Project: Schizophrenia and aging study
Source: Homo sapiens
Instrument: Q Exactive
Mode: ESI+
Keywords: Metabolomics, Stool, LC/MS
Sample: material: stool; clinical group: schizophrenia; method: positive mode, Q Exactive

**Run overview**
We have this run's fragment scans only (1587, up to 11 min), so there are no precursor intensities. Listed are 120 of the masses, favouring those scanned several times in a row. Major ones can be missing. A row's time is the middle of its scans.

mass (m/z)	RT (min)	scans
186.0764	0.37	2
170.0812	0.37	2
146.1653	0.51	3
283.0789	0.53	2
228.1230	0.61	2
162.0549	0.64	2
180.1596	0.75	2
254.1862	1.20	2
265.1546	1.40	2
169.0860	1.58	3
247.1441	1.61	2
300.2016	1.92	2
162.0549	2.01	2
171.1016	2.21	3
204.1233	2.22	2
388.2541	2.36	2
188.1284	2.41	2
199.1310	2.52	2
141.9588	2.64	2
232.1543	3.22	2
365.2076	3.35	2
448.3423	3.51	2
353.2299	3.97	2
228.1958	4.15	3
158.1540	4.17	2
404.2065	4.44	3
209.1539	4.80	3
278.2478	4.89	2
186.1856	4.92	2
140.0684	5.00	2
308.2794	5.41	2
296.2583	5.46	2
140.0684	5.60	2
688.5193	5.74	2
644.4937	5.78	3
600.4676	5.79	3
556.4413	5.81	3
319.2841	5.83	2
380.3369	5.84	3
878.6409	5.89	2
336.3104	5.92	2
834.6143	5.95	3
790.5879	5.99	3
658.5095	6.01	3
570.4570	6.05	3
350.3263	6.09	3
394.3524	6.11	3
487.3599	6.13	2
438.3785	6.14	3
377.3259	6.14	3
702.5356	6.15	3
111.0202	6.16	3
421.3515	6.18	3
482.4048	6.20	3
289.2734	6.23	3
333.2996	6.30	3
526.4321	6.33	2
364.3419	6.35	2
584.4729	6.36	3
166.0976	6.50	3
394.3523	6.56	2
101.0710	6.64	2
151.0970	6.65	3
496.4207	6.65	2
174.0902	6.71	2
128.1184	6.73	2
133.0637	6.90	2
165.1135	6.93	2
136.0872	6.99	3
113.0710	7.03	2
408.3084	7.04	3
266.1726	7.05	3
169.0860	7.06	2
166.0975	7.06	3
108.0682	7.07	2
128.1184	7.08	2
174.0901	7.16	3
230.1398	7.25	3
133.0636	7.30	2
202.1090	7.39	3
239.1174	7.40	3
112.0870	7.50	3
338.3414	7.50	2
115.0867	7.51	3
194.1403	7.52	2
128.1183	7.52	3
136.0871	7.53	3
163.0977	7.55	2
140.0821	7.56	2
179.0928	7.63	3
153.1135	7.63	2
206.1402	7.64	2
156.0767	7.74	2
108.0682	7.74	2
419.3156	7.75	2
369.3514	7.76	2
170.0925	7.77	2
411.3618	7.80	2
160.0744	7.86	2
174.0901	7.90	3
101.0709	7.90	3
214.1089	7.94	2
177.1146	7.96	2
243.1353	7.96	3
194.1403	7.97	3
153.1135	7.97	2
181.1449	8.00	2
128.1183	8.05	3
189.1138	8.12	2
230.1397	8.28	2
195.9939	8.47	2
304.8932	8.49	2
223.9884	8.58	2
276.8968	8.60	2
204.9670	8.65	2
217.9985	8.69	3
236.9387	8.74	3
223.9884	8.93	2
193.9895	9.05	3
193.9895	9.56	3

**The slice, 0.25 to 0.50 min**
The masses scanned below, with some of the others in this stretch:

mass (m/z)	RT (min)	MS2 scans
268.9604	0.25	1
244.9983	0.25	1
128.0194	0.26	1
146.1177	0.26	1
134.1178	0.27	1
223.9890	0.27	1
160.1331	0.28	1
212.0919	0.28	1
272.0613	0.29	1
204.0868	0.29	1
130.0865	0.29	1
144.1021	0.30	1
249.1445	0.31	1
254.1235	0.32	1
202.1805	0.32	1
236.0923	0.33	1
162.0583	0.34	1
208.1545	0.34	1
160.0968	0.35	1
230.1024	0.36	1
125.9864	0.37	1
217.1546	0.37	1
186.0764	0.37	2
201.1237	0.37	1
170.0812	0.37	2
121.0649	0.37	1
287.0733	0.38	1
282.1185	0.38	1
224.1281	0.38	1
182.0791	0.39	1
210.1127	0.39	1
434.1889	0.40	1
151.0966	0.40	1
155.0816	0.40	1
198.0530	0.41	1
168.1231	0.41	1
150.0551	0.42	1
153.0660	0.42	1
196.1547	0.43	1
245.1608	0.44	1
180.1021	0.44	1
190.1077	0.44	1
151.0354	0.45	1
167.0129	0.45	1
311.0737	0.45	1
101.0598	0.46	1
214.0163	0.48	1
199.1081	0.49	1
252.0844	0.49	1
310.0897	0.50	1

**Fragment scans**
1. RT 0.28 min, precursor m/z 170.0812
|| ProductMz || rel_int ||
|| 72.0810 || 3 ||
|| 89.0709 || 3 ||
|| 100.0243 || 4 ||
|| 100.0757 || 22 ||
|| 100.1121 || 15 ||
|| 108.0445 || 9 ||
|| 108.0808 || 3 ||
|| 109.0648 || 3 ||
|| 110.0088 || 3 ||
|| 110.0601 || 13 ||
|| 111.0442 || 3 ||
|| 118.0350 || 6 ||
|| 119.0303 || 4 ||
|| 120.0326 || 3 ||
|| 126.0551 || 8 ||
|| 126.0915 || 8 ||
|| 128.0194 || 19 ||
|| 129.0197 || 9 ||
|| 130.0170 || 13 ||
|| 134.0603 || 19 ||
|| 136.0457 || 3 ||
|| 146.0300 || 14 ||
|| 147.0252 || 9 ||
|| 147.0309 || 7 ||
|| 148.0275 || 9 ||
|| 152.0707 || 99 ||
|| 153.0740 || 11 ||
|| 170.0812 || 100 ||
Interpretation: Ion C8H12NO3+, likely [M+H]+ of C8H11NO3; structure open.
Annotated peaks: 170.0812 precursor; 152.0707 C8H10NO2+; 134.0603 C8H8NO+; 126.0915 C7H12NO+; 126.0551 C6H8NO2+; 110.0601 C6H8NO+; 108.0445 C6H6NO+; 100.0757 C5H10NO+

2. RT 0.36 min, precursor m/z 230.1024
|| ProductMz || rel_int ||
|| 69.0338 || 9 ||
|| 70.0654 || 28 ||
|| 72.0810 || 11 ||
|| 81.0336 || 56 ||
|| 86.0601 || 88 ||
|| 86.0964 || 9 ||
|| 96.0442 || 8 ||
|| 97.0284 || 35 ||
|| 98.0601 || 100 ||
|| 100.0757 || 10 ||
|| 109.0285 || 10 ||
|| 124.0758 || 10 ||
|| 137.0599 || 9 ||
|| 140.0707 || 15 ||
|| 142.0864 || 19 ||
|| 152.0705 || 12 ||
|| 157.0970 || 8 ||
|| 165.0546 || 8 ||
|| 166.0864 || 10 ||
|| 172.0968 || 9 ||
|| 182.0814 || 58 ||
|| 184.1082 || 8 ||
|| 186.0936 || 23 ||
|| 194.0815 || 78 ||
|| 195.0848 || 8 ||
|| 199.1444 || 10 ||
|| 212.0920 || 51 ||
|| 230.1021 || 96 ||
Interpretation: The ion is C10H16NO5+.
Chance of each structure for C10H17NO6 [M+H-H2O]+: 1-[(2,3,4,5-tetrahydroxyoxan-2-yl)methyl]pyrrolidin-2-one, O=C1CCCN1CC1(O)OCC(O)C(O)C1O 21%; O=C1CCCN1CC1(O)OC(CO)C(O)C1O (in silico) 8%; none of these 71%
Annotated peaks: 230.1021 precursor; 212.0920 C10H14NO4+; 194.0815 C10H12NO3+; 182.0814 C9H12NO3+; 172.0968 C8H14NO3+; 166.0864 C9H12NO2+; 165.0546 C9H9O3+; 152.0705 C8H10NO2+; 142.0864 C7H12NO2+; 140.0707 C7H10NO2+; 137.0599 C8H9O2+; 124.0758 C7H10NO+; 109.0285 C6H5O2+; 100.0757 C5H10NO+; 98.0601 C5H8NO+; 97.0284 C5H5O2+; 96.0442 C5H6NO+; 86.0964 C5H12N+; 86.0601 C4H8NO+; 81.0336 C5H5O+; 72.0810 C4H10N+; 70.0654 C4H8N+; 69.0338 C4H5O+

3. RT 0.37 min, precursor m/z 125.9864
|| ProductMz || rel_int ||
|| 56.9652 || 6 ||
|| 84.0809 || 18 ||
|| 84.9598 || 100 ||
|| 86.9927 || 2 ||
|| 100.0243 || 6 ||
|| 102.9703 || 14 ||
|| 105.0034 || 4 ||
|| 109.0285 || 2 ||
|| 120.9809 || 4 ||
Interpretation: Reads as inorganic or metal-containing ion.

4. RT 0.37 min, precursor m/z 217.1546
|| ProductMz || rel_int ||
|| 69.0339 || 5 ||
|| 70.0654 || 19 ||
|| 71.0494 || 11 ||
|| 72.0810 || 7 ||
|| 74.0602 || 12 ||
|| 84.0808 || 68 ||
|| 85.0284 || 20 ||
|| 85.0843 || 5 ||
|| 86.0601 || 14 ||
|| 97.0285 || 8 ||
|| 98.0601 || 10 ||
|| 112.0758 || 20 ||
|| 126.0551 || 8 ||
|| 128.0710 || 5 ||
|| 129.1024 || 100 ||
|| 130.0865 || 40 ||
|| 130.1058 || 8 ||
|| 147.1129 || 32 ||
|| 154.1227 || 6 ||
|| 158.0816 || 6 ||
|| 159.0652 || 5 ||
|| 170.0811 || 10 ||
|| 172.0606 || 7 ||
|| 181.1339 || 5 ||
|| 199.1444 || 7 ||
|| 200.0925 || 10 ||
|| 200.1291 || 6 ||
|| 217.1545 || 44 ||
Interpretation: Level 3: C10H20N2O3 | [M+H]+ | Lys-C4:0 or isomer | CCCC(=O)NC(CCCCN)C(=O)O.
Annotated peaks: 217.1545 precursor; 200.1291 C10H18NO3+; 199.1444 C10H19N2O2+; 181.1339 C10H17N2O+; 154.1227 C9H16NO+; 147.1129 C6H15N2O2+; 130.0865 C6H12NO2+; 129.1024 C6H13N2O+; 112.0758 C6H10NO+; 84.0808 C5H10N+; 74.0602 C3H8NO+; 72.0810 C4H10N+; 71.0494 C4H7O+; 70.0654 C4H8N+

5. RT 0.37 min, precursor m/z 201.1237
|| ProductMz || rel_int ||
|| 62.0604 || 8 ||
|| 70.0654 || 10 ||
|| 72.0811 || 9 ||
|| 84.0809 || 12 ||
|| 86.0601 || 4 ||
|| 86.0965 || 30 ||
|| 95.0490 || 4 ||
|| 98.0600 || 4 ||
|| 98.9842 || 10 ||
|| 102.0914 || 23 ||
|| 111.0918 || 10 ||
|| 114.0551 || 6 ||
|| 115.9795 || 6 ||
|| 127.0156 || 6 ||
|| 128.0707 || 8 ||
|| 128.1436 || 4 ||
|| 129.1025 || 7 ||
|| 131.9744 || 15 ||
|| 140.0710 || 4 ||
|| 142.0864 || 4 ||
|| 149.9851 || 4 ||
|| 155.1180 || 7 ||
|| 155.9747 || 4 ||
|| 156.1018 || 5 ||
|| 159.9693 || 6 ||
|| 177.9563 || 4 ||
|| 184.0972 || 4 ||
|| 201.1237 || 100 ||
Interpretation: Ion C9H17N2O3+, likely [M+H]+ of C9H16N2O3; structure open.
Annotated peaks: 201.1237 precursor; 184.0972 C9H14NO3+; 156.1018 C8H14NO2+; 155.1180 C8H15N2O+; 142.0864 C7H12NO2+; 140.0710 C7H10NO2+; 129.1025 C6H13N2O+; 128.0707 C6H10NO2+; 114.0551 C5H8NO2+; 111.0918 C6H11N2+; 102.0914 C5H12NO+; 98.0600 C5H8NO+; 95.0490 C6H7O+; 86.0965 C5H12N+; 86.0601 C4H8NO+; 84.0809 C5H10N+; 72.0811 C4H10N+; 70.0654 C4H8N+; 62.0604 C2H8NO+

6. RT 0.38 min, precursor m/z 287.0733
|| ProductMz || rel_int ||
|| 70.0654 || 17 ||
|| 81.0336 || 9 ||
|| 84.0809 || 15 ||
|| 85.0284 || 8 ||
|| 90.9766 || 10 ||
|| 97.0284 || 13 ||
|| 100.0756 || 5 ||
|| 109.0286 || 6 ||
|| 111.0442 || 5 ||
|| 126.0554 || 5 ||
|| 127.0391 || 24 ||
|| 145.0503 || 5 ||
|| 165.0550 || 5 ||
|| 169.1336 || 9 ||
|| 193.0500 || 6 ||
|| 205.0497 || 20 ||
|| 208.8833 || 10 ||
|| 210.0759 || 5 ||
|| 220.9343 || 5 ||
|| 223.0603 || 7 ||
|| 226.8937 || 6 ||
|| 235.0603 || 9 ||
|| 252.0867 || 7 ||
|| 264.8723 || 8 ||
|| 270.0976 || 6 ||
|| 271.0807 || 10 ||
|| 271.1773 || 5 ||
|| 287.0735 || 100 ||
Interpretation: Small ions: 127.0391 C6H7O3+, 111.0442 C6H7O2+, 109.0286 C6H5O2+, 100.0756 C5H10NO+, 97.0284 C5H5O2+, 85.0284 C4H5O2+, 84.0809 C5H10N+, 81.0336 C5H5O+, 70.0654 C4H8N+.

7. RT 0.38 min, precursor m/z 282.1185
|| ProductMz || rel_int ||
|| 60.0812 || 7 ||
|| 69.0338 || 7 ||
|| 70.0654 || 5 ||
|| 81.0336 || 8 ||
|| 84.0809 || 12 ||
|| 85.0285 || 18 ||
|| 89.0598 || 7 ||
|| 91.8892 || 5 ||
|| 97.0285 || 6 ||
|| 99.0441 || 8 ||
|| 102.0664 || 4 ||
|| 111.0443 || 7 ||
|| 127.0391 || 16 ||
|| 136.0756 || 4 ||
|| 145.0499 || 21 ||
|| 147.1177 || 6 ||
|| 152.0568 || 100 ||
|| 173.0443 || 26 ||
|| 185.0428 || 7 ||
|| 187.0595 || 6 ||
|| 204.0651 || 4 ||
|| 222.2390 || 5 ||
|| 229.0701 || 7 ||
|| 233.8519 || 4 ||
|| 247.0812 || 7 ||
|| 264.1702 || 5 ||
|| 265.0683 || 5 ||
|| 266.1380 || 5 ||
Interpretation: Small ions: 145.0499 C6H9O4+, 99.0441 C5H7O2+, 89.0598 C4H9O2+, 85.0285 C4H5O2+, 84.0809 C5H10N+, 81.0336 C5H5O+, 70.0654 C4H8N+, 69.0338 C4H5O+, 60.0812 C3H10N+.

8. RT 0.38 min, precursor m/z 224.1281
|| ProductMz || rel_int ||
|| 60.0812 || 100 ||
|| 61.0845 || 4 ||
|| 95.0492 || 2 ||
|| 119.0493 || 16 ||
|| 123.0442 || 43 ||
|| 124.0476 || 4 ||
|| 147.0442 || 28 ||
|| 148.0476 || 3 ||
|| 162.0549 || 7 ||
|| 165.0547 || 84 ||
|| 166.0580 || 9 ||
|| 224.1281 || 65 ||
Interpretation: [M]+ of C12H18NO3, probably tyrosine betaine, C[N+](C)(C)C(Cc1ccc(O)cc1)C(=O)O. Likely class: Carboxylic acids and derivatives.
Chance of each structure for C12H18NO3 [M]+: tyrosine betaine, C[N+](C)(C)C(Cc1ccc(O)cc1)C(=O)O 74%; none of these 26%
Annotated peaks: 224.1281 precursor; 165.0547 C9H9O3+ from *C(Cc1ccc(O)cc1)C(=O)O; 162.0549 C9H8NO2+; 147.0442 C9H7O2+; 123.0442 C7H7O2+; 119.0493 C8H7O+; 60.0812 C3H10N+ protonated trimethylamine

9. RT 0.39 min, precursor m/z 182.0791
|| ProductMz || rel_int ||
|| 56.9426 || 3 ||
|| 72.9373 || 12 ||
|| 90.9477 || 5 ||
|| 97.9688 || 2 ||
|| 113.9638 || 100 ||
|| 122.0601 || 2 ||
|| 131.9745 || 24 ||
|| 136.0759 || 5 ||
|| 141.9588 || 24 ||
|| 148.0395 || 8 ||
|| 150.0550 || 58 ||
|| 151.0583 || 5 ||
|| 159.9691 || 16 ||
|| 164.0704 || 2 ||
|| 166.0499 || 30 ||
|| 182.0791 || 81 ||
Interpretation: The ion is C7H13NNaO3+. This ion alone may not settle the call. Some main peaks are unassigned, so the spectrum may be mixed.

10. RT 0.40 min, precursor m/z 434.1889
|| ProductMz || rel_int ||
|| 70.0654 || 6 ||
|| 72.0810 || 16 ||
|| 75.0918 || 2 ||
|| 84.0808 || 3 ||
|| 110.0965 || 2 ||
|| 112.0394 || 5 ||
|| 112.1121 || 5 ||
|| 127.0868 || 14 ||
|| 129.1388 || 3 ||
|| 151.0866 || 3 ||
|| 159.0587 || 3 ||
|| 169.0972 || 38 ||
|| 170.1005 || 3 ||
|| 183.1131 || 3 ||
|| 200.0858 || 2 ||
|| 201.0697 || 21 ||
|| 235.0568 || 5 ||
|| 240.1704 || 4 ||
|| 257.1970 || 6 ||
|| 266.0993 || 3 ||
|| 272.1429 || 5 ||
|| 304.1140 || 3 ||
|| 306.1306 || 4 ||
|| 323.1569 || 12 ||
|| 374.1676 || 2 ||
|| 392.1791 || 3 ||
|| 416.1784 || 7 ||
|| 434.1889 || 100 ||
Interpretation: Ion C17H32N5O4S2+, likely [M+H]+ of C17H31N5O4S2; structure open. Likely class: Carboxylic acids and derivatives.
Annotated peaks: 434.1889 precursor; 416.1784 C17H30N5O3S2+; 392.1791 C15H30N5O3S2+; 374.1676 C15H28N5O2S2+; 323.1569 C12H27N4O2S2+; 306.1306 C12H24N3O2S2+; 304.1140 C12H22N3O2S2+; 272.1429 C12H22N3O2S+; 266.0993 C9H20N3O2S2+; 257.1970 C12H25N4O2+; 240.1704 C12H22N3O2+; 235.0568 C8H15N2O2S2+; 200.0858 C8H14N3OS+; 183.1131 C9H15N2O2+; 169.0972 C8H13N2O2+; 159.0587 C6H11N2OS+; 151.0866 C8H11N2O+; 129.1388 C7H17N2+; 127.0868 C6H11N2O+; 112.1121 C7H14N+; 112.0394 C5H6NO2+; 110.0965 C7H12N+; 84.0808 C5H10N+; 75.0918 C3H11N2+; 72.0810 C4H10N+; 70.0654 C4H8N+

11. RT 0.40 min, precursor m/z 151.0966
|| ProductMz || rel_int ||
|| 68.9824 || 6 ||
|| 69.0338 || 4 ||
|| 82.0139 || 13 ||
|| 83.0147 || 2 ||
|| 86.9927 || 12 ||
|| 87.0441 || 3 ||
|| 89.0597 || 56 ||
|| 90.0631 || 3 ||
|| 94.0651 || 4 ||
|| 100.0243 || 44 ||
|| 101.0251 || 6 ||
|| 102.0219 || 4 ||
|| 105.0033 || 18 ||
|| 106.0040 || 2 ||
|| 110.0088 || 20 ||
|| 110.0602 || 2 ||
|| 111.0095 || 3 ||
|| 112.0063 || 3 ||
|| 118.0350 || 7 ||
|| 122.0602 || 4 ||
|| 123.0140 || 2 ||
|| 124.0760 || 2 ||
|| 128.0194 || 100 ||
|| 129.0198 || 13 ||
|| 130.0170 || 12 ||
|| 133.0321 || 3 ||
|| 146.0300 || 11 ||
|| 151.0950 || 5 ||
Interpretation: The ion is C6H15O4+. Some main peaks are unassigned, so the spectrum may be mixed.

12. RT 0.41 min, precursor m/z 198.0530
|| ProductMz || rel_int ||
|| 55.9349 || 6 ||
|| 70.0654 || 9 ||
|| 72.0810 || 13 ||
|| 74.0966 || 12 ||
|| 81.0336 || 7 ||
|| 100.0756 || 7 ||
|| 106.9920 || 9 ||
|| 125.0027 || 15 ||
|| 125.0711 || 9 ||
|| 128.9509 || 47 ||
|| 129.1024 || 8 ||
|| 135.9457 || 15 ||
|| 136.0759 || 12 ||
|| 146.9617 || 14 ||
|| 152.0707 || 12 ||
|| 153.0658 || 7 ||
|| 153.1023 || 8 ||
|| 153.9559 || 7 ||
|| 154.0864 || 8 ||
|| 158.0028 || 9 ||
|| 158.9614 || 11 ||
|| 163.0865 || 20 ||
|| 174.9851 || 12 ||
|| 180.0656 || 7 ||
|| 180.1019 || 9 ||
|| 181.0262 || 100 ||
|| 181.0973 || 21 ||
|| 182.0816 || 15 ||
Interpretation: Tentative composition C10H9NNaO2+. This ion alone may not settle the call. Some main peaks are unassigned, so the spectrum may be mixed.

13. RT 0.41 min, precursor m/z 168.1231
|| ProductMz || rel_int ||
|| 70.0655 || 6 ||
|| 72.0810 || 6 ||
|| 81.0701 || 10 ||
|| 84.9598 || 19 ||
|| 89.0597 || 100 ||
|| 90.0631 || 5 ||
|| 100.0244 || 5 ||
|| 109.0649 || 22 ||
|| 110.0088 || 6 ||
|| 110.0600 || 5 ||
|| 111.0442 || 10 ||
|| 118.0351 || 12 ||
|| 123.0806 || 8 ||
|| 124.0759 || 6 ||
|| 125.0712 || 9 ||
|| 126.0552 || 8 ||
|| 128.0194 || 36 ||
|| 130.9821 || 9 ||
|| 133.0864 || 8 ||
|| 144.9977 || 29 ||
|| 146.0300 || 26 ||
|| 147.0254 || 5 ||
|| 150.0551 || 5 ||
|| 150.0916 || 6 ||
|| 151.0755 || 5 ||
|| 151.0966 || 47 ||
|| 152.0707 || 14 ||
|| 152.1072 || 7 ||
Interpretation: Tentatively Triethylene glycol, OCCOCCOCCO (C6H14O4, [M+NH4]+).

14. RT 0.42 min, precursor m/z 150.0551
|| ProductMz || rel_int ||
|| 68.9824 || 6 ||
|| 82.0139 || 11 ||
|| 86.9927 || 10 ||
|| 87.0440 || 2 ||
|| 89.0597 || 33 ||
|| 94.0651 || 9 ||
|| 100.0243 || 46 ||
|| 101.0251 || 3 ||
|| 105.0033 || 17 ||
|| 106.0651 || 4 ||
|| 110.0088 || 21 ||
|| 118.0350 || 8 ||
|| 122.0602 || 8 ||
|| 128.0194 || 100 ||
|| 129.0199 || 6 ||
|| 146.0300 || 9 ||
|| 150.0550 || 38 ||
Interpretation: The ion is C8H8NO2+. A better scan would help confirm this. Some main peaks are unassigned, so the spectrum may be mixed.

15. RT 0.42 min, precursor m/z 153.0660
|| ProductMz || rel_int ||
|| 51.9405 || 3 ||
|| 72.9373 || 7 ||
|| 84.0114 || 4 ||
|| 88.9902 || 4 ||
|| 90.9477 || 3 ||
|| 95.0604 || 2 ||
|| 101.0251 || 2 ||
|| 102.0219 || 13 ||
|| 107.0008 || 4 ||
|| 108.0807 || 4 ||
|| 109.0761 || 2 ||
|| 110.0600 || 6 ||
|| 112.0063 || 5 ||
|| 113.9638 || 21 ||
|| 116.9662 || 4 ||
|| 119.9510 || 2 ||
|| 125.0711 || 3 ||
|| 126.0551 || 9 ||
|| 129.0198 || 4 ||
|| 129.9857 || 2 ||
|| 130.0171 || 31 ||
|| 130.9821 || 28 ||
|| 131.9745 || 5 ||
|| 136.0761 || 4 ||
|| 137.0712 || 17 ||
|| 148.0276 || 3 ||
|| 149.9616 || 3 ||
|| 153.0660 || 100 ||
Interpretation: The ion is C7H9N2O2+.

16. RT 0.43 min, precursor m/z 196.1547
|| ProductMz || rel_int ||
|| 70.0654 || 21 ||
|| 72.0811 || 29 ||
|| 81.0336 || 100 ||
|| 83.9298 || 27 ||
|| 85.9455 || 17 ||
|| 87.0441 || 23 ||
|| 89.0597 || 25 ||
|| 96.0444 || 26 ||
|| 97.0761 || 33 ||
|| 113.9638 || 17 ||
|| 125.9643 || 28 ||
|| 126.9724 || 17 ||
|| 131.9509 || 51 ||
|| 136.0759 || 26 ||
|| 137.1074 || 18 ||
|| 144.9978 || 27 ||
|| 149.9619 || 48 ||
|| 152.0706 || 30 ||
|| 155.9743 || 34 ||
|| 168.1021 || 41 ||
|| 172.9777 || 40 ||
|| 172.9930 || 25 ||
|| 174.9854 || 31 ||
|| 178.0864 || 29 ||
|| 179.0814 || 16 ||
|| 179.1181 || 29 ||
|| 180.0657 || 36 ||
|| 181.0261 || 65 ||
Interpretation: Tentative composition C8H22NO4+. This spectrum alone may not be enough to confirm it. Some main peaks are unassigned, so the spectrum may be mixed.

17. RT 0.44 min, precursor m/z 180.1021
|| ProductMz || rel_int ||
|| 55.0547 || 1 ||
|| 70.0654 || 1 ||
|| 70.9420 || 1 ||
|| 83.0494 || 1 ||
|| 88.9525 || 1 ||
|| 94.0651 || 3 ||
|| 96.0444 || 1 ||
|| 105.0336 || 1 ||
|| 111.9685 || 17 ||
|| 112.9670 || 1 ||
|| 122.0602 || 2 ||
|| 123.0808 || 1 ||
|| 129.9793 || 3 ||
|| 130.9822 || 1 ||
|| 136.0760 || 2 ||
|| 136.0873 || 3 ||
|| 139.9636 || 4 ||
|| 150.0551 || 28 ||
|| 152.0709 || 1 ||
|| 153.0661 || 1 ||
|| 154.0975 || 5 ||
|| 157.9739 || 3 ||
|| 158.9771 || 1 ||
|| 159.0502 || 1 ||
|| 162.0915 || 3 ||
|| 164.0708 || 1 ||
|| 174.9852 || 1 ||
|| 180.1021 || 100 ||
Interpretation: Ion C10H14NO2+, likely [M+H]+ of C10H13NO2; structure open.

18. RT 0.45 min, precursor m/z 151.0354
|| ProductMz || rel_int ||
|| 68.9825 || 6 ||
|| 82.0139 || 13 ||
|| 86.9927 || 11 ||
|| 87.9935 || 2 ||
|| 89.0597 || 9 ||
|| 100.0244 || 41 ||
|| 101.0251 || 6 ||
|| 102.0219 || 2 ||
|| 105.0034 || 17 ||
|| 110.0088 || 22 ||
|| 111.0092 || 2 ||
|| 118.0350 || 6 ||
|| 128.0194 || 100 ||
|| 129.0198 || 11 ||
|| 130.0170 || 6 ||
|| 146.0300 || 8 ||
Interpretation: Reads as magnesium adduct ion (MgC5H7N2O2+).

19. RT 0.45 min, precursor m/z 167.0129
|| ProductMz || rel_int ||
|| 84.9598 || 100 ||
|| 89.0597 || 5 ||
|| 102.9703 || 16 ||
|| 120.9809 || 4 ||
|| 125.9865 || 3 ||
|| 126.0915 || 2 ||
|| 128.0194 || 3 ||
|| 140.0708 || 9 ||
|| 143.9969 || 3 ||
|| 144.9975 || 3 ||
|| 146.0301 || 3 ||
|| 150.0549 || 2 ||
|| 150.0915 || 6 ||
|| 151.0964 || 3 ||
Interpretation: Reads as inorganic or metal-containing ion.

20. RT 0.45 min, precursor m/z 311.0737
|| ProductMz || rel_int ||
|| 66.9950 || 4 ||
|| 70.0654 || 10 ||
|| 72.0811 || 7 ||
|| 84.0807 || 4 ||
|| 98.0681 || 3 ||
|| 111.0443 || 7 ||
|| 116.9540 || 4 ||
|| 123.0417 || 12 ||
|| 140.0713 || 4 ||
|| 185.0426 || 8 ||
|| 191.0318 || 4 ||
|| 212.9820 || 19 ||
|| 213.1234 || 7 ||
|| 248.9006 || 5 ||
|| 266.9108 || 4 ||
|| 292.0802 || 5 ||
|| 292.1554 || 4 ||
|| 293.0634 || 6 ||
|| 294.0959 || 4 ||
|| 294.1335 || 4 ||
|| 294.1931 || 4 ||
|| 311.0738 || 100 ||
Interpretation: Losses from the precursor: H2O to 293.0634. Small ions: 111.0443 C6H7O2+, 84.0807 C5H10N+, 72.0811 C4H10N+, 70.0654 C4H8N+.

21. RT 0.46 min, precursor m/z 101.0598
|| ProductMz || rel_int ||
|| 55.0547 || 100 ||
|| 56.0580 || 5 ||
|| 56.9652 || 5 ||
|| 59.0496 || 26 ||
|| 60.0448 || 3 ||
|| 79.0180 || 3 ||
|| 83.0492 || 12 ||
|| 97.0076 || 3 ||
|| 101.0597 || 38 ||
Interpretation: Tentatively 5-valerolactone, O=C1CCCCO1 (C5H8O2, [M+H]+). Likely class: Lactones.
Chance of each structure for C5H8O2 [M+H]+: 5-valerolactone, O=C1CCCCO1 64%; Gamma-Valerolactone, CC1CCC(=O)O1 5%; none of these 31%
Annotated peaks: 101.0597 precursor; 83.0492 C5H7O+; 59.0496 C3H7O+; 55.0547 C4H7+

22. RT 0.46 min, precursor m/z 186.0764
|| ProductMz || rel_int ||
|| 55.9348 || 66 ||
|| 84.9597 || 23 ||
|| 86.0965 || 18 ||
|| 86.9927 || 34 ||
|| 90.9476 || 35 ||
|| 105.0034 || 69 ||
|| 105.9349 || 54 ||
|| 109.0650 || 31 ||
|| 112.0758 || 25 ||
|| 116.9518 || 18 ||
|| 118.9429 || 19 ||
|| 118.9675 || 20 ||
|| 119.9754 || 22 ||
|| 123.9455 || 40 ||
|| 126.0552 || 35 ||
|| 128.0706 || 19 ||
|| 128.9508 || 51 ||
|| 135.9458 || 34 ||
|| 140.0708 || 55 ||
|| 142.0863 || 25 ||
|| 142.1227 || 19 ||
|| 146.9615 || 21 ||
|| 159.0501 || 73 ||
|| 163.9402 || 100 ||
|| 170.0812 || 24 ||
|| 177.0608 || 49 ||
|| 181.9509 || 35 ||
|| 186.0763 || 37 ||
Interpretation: Tentative composition C8H12NO4+. A better scan would help confirm this. Some main peaks are unassigned, so the spectrum may be mixed.

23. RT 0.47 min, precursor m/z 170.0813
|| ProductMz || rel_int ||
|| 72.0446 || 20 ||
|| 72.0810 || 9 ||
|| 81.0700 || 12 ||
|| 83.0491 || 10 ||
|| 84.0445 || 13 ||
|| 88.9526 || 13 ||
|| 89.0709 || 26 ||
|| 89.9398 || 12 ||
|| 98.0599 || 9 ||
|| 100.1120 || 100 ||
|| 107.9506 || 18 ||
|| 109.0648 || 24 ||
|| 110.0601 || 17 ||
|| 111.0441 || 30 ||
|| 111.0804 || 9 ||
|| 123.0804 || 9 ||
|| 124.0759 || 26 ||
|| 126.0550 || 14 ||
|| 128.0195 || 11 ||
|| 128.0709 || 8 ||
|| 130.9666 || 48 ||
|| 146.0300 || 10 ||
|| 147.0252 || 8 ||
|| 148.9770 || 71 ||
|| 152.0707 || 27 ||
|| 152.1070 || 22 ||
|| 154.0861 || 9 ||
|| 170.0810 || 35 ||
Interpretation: Tentative composition C8H12NO3+. Some main peaks are unassigned, so the spectrum may be mixed.

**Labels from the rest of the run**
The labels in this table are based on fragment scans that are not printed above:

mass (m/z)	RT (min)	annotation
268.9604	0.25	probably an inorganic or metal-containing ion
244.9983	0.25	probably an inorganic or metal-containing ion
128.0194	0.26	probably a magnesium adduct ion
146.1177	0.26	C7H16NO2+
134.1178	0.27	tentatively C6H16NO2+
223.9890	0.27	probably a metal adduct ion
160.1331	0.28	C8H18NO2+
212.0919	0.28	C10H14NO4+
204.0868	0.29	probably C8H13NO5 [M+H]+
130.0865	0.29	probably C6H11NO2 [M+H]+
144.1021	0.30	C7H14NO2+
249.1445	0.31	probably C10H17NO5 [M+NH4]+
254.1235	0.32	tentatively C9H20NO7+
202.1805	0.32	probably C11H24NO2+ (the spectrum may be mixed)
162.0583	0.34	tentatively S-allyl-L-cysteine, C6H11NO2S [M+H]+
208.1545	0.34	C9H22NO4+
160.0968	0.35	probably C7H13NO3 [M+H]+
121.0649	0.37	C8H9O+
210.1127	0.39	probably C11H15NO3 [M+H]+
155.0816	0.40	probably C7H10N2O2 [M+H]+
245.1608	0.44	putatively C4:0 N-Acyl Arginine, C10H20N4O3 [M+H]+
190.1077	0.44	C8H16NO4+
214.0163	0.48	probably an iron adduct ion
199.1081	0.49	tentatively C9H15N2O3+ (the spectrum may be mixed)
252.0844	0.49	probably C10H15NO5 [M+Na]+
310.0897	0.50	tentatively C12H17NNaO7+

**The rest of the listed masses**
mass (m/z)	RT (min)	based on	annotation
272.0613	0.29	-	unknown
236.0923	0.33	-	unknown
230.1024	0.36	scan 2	C10H16NO5+
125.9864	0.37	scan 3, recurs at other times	probably an inorganic or metal-containing ion (perhaps background, or a peak's tail)
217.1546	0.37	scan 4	tentatively Lys-C4:0 or an isomer, C10H20N2O3 [M+H]+
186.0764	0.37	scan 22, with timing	probably [M+H-H2O]+ of the molecule that gives 204.0868 (C8H13NO5)
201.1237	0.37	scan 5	probably C9H16N2O3 [M+H]+
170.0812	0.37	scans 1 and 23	probably C8H11NO3 [M+H]+
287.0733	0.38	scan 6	unknown
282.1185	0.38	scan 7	unknown
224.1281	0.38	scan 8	likely tyrosine betaine, C12H18NO3 [M]+
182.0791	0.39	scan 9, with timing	probably [M+Na]+ of the molecule that gives 160.0968 (C7H13NO3)
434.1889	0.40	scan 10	probably C17H31N5O4S2 [M+H]+
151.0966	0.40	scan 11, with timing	probably [M+H]+ of the molecule that gives 168.1231 (tentatively Triethylene glycol), usually a lab contaminant
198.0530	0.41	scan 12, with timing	tentatively C10H9NNaO2+ (the spectrum may be mixed), though it may just be [M+K]+ of the molecule that gives 160.0968 (C7H13NO3)
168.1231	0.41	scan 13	tentatively Triethylene glycol, C6H14O4 [M+NH4]+, usually a lab contaminant
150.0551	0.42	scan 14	probably C8H8NO2+ (the spectrum may be mixed)
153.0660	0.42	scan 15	probably C7H9N2O2+
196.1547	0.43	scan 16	tentatively C8H22NO4+ (the spectrum may be mixed)
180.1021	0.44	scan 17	probably C10H13NO2 [M+H]+
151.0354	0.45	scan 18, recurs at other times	probably a magnesium adduct ion (perhaps background, or a peak's tail)
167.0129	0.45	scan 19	probably an inorganic or metal-containing ion
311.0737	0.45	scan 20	unknown
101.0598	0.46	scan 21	tentatively 5-valerolactone, C5H8O2 [M+H]+

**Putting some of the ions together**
- At 0.29 min, 2 masses probably come from one molecule, C8H13NO5: 204.0868 [M+H]+ and 186.0764 [M+H-H2O]+.
- At 0.35 min, 2 masses probably come from one molecule, C7H13NO3: 160.0968 [M+H]+ and 182.0791 [M+Na]+.
- At 0.41 min, 2 masses probably come from one molecule, tentatively Triethylene glycol (C6H14O4), usually a lab contaminant: 168.1231 [M+NH4]+ and 151.0966 [M+H]+.